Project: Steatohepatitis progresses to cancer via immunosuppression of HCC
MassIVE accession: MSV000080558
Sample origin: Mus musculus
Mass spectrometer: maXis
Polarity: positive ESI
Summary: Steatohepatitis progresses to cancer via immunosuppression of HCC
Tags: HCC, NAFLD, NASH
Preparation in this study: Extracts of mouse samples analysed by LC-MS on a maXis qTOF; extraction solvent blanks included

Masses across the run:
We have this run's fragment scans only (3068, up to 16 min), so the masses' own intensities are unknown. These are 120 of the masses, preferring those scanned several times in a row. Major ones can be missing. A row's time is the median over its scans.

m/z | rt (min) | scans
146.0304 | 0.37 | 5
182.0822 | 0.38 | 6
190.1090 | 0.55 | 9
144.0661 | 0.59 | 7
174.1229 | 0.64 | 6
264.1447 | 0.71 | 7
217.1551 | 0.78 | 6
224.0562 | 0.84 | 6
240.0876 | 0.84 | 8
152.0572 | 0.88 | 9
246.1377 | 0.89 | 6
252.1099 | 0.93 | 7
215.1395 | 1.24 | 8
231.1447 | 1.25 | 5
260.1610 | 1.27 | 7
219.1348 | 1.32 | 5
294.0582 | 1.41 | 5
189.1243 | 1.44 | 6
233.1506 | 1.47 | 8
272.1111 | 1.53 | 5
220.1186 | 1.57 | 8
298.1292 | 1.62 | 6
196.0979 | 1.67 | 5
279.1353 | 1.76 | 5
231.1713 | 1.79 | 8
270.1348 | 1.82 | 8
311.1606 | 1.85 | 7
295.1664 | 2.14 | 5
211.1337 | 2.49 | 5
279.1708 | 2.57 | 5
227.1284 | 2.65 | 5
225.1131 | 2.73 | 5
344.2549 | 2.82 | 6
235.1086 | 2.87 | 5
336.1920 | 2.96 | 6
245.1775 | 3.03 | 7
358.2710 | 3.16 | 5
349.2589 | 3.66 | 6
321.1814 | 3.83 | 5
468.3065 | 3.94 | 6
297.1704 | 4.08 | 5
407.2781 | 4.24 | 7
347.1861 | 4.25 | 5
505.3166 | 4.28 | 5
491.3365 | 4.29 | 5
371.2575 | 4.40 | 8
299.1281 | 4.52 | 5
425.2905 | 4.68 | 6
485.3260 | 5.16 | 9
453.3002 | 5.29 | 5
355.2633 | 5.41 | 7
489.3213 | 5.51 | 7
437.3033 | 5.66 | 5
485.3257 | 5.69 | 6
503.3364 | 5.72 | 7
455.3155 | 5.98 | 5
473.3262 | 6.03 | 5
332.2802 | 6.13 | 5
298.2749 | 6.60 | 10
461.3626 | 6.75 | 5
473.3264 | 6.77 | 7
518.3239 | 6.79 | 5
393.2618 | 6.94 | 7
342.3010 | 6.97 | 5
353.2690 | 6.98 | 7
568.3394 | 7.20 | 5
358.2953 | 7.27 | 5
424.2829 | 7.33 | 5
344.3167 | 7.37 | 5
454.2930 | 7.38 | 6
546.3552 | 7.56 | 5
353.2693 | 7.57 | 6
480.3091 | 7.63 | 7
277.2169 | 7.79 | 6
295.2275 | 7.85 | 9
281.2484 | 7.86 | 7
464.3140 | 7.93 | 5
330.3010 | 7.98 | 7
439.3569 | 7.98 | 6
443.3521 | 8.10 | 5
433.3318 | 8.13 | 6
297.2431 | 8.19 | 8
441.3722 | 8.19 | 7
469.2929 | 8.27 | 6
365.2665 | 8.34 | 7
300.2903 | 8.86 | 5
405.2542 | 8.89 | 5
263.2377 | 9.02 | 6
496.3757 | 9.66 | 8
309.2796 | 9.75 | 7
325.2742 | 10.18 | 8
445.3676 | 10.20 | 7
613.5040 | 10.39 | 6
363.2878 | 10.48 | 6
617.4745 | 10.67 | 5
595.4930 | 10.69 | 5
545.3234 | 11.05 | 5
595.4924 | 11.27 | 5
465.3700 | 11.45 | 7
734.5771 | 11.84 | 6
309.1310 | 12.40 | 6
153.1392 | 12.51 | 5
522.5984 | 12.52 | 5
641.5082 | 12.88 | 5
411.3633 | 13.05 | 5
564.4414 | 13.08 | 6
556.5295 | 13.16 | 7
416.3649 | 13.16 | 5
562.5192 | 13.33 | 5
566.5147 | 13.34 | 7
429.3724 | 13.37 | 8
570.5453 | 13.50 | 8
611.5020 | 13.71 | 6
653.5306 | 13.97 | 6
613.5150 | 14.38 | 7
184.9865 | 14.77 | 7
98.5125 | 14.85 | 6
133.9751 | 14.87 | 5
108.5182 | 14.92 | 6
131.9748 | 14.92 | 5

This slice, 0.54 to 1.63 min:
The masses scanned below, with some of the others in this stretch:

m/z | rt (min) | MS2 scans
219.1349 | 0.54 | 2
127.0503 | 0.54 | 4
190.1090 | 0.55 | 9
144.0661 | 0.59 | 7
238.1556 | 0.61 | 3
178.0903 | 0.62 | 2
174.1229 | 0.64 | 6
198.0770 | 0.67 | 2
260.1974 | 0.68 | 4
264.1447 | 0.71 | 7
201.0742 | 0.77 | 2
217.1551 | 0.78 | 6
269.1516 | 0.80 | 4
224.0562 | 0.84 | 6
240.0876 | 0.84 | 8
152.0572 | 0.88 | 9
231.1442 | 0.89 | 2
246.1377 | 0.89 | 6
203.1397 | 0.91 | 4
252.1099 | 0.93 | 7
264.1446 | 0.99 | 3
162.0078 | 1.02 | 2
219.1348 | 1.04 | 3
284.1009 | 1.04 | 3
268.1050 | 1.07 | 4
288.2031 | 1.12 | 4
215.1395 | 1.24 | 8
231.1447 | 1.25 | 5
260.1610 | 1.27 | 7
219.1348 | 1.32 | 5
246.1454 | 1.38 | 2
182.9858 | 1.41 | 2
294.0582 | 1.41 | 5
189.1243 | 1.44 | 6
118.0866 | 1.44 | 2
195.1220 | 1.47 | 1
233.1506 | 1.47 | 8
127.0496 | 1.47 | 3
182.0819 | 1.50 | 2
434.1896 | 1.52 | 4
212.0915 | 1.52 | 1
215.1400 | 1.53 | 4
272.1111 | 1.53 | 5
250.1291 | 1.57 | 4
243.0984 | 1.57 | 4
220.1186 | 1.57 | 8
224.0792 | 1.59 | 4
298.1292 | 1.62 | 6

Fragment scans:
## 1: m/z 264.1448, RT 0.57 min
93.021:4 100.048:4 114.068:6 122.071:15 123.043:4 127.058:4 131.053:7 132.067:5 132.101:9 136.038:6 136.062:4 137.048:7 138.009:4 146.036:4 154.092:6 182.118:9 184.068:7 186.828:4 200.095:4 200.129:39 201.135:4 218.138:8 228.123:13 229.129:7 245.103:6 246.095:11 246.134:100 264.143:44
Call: Precursor loses H2O to 246.134, 2 H2O to 228.123, CH2O2 + H2O to 200.129. Assigned ions: 246.134 C11H20NO5+, 228.123 C11H18NO4+, 200.129 C10H18NO3+, 182.118 C10H16NO2+. Best ion formula, uncertain: C11H22NO6+. Estimated probability 0.67.

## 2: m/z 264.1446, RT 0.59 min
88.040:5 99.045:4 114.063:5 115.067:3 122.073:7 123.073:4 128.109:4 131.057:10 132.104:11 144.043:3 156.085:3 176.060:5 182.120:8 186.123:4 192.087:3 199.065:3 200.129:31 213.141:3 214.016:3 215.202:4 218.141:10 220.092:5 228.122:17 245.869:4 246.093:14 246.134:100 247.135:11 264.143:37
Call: Precursor loses H2O to 246.134, CH2O2 + H2O to 200.129. Best ion formula, uncertain: C11H22NO6+. This scan alone may not settle the call. Estimated probability 0.82.

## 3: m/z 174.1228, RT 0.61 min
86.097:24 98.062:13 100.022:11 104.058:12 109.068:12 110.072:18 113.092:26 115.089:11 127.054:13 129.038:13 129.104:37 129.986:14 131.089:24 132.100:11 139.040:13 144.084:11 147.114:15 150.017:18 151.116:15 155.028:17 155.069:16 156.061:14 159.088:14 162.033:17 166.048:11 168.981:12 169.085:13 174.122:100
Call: By mass alone: 86.097 C5H12N+. Often a marker: 86.097 (leucine or isoleucine immonium); isomers are possible.

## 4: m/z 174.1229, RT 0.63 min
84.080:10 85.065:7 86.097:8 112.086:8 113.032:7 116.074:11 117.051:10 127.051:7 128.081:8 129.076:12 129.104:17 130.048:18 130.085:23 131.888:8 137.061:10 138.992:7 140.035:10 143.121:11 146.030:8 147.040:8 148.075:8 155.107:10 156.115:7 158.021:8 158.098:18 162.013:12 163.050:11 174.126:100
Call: Precursor loses C2H6O to 128.081. By mass alone: 86.097 C5H12N+, 84.080 C5H10N+. Often a marker: 86.097 (leucine or isoleucine immonium), 84.080 (lysine or pipecolate immonium); isomers are possible.

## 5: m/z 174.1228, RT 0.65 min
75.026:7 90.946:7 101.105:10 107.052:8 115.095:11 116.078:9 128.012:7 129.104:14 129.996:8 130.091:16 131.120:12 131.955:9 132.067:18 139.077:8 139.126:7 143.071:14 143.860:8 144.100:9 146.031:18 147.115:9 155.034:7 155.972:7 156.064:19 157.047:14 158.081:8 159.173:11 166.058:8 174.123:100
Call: Best ion formula, uncertain: C7H16N3O2+. This scan alone may not settle the call.

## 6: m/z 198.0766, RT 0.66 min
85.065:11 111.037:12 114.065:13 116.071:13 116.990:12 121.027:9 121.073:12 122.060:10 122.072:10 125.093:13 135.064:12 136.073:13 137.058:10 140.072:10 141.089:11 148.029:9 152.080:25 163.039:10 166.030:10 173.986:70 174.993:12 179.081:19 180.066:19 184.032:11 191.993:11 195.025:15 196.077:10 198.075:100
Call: Precursor loses H2O to 180.066, H2O + NH3 to 163.039. By mass alone: 116.071 C5H10NO2+.

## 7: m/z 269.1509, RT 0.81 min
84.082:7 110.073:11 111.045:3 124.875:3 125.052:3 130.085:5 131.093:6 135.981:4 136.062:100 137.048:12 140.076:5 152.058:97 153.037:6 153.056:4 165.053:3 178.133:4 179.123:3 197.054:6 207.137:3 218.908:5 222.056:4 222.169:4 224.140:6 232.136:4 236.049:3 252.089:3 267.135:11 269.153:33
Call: By mass alone: 84.082 C5H10N+. Tentative formulas, best first: C13H21N2O4+ 0.14.

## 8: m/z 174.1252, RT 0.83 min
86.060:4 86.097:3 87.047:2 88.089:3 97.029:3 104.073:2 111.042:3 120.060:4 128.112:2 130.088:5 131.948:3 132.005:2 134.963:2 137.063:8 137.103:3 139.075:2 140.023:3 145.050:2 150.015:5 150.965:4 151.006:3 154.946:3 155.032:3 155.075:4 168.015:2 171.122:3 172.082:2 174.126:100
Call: Best ion formula, uncertain: C7H16N3O2+. This scan alone may not settle the call.

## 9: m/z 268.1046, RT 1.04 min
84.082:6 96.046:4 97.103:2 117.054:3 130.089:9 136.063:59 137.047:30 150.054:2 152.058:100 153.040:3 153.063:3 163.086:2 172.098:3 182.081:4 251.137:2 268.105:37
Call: Assigned product ions: 152.058 C5H6N5O+, 136.063 C5H6N5+, 84.082 C5H10N+. C10H14N5O4+; most likely C10H13N5O4 as [M+H]+. No structure assigned. Estimated probability 0.96. Class: Purine nucleosides.
Structure candidates for C10H13N5O4 [M+H]+, most likely first:
2'-Deoxyguanosine, N=c1nc(O)c2ncn(C3CC(O)C(CO)O3)c2[nH]1 (0.14)
other (0.86)

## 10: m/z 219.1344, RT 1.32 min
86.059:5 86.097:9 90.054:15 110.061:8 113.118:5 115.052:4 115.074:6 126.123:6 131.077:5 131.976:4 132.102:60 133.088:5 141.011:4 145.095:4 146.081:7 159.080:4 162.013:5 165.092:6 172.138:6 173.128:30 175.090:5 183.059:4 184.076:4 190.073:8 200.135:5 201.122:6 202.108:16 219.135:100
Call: Precursor loses NH3 to 202.108, CH2O2 to 173.128. Fragment formulas: 173.128 C8H17N2O2+, 132.102 C6H14NO2+. Tentatively Serylleucine, CC(C)CC(NC(=O)C(N)CO)C(=O)O or a related isomer (C9H18N2O4, [M+H]+). Estimated probability 0.53. Class: Carboxylic acids and derivatives.
Structure candidates for C9H18N2O4 [M+H]+, most likely first:
Serylleucine, CC(C)CC(NC(=O)C(N)CO)C(=O)O (0.31)
Ser-Ile, CCC(C)C(NC(=O)C(N)CO)C(=O)O (0.03)
other (0.66)

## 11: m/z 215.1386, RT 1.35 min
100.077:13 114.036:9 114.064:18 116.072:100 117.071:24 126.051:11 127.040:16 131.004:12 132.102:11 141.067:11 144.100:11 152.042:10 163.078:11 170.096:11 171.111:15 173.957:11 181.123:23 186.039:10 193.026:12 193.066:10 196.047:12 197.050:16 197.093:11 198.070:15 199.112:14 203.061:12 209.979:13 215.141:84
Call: Best ion formula, uncertain: C10H19N2O3+. This scan alone may not settle the call.

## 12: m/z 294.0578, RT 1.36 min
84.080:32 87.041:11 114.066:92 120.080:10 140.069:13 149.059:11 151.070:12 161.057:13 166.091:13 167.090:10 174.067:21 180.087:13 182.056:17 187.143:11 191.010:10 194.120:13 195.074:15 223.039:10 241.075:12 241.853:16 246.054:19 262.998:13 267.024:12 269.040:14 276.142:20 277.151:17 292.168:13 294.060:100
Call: Precursor loses CH4S to 246.054. By mass alone: 84.080 C5H10N+. Often a marker: 84.080 (lysine or pipecolate immonium); isomers are possible.

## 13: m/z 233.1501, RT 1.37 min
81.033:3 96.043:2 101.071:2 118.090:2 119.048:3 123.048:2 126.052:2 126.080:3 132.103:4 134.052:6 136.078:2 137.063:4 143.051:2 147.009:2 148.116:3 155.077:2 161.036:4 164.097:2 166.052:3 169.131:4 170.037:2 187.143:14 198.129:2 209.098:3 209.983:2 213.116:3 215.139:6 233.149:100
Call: Precursor loses H2O to 215.139. Fragments: 215.139 C10H19N2O3+, 187.143 C9H19N2O2+. C10H21N2O4+; most likely C10H20N2O4 as [M+H]+. No structure assigned.

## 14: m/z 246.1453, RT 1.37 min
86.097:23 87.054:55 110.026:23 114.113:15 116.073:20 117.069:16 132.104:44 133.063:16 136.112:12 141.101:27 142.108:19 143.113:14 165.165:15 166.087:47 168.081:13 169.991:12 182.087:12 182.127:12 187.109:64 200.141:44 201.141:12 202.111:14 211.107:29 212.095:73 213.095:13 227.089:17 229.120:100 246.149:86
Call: Precursor loses NH3 to 229.120, H2O + NH3 to 211.107, CH2O2 to 200.141. By mass alone: 142.108 C5H12N5+, 132.104 C6H14NO2+, 87.054 C3H7N2O+, 86.097 C5H12N+. Often a marker: 86.097 (leucine or isoleucine immonium); isomers are possible.

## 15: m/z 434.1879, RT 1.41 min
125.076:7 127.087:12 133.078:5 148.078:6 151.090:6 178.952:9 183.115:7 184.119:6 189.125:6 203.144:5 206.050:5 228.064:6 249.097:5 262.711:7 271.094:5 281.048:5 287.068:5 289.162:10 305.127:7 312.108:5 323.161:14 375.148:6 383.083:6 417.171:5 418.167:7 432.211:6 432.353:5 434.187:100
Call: Best ion formula, uncertain: C17H32N5O4S2+. This scan alone may not settle the call. Estimated probability 0.72.

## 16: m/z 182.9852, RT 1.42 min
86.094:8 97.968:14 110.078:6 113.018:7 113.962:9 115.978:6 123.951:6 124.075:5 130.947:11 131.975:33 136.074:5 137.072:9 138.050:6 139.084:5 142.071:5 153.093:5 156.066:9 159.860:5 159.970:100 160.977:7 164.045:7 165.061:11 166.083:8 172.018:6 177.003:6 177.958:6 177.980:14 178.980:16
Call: Likely inorganic or metal-containing ion. This scan alone may not settle the call. Estimated probability 0.78.

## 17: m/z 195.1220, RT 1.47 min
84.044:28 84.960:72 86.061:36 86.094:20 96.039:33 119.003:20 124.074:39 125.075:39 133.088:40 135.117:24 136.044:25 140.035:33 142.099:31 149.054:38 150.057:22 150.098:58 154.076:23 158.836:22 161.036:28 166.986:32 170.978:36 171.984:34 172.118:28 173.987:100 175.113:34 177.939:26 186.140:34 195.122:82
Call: By mass alone: 135.117 C10H15+, 86.061 C4H8NO+.

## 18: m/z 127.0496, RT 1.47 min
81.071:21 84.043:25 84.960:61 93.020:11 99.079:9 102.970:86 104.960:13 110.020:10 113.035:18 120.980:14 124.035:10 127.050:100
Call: Precursor loses HNCO to 84.043. Best ion formula, uncertain: C5H7N2O2+. This scan alone may not settle the call.

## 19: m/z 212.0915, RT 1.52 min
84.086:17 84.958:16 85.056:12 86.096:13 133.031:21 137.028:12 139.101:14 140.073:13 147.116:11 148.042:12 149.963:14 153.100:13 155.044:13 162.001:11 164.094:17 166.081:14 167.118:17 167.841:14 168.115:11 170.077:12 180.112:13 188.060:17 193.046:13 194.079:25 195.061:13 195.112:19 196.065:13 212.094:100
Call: Best ion formula, uncertain: C10H14NO4+. Much of the strong signal is not assigned to this ion.

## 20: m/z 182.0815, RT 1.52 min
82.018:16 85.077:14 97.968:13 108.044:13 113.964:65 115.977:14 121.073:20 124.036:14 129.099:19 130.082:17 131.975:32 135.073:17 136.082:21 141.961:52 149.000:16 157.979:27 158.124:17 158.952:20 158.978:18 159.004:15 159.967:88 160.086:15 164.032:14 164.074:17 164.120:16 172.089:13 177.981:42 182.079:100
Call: No annotation.

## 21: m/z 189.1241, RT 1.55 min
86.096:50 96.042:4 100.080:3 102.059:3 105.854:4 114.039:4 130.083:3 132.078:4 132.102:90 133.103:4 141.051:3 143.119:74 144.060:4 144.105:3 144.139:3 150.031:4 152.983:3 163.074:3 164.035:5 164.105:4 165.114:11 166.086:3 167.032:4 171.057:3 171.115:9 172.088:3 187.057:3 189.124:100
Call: Precursor loses CH2O2 to 143.119. Likely Gly-Leu, CC(C)CC(NC(=O)CN)C(=O)O or a close isomer (C8H16N2O3, [M+H]+). Estimated probability 0.76. Class: Carboxylic acids and derivatives. This scan alone may not settle the call.

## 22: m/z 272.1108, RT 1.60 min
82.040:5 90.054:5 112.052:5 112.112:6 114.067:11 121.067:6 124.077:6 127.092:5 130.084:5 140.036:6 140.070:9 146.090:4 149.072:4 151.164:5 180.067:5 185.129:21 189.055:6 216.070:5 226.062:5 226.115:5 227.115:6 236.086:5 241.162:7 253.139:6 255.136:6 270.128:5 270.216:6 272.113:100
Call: Best ion formula, uncertain: C10H19NNaO6+. This ion alone may not settle the call.

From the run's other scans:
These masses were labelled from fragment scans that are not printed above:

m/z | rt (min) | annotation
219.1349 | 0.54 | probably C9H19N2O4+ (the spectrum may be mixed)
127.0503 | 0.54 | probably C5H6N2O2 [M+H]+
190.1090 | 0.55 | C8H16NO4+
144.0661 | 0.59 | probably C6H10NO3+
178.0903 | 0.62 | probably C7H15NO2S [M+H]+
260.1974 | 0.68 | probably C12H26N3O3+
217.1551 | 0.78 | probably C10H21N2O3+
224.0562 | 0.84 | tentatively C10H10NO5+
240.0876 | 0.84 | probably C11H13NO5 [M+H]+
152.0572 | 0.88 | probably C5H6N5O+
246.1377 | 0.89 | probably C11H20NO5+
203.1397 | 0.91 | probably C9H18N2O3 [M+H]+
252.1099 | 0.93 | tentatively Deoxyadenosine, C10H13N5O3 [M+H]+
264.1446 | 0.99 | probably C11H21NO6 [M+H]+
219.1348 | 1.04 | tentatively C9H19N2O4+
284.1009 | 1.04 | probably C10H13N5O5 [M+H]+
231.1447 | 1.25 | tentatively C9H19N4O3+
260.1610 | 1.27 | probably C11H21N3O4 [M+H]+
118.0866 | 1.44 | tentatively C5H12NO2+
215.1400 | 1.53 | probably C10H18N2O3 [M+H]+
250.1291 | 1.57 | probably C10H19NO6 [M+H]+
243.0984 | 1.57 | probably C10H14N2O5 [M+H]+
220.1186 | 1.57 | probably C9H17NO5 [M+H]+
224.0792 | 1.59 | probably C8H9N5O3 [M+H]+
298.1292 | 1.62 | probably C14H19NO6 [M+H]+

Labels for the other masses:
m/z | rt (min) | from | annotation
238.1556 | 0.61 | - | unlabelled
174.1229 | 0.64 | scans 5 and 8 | tentatively C7H16N3O2+
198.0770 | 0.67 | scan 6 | unlabelled
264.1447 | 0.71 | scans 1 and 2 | tentatively C11H22NO6+
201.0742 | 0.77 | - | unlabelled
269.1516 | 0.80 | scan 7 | unlabelled
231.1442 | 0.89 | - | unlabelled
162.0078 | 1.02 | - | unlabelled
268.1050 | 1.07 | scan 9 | probably C10H13N5O4 [M+H]+
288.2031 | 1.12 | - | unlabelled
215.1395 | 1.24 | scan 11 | tentatively C10H19N2O3+
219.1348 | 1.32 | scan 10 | tentatively Serylleucine or an isomer, C9H18N2O4 [M+H]+
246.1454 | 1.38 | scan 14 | unlabelled
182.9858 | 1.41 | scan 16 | probably an inorganic or metal-containing ion
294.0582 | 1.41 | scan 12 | unlabelled
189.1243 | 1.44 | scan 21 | likely Gly-Leu or an isomer, C8H16N2O3 [M+H]+
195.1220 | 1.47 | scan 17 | unlabelled
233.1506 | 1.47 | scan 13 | probably C10H20N2O4 [M+H]+
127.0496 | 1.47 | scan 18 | tentatively C5H7N2O2+
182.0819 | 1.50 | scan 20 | unlabelled
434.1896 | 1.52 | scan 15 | tentatively C17H32N5O4S2+
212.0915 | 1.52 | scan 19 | tentatively C10H14NO4+ (the spectrum may be mixed)
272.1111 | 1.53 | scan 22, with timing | probably [M+Na]+ of the molecule that gives 250.1291 (C10H19NO6)

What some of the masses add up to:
- At 1.57 min, 2 masses probably come from one molecule, C10H19NO6: 250.1291 [M+H]+ and 272.1111 [M+Na]+.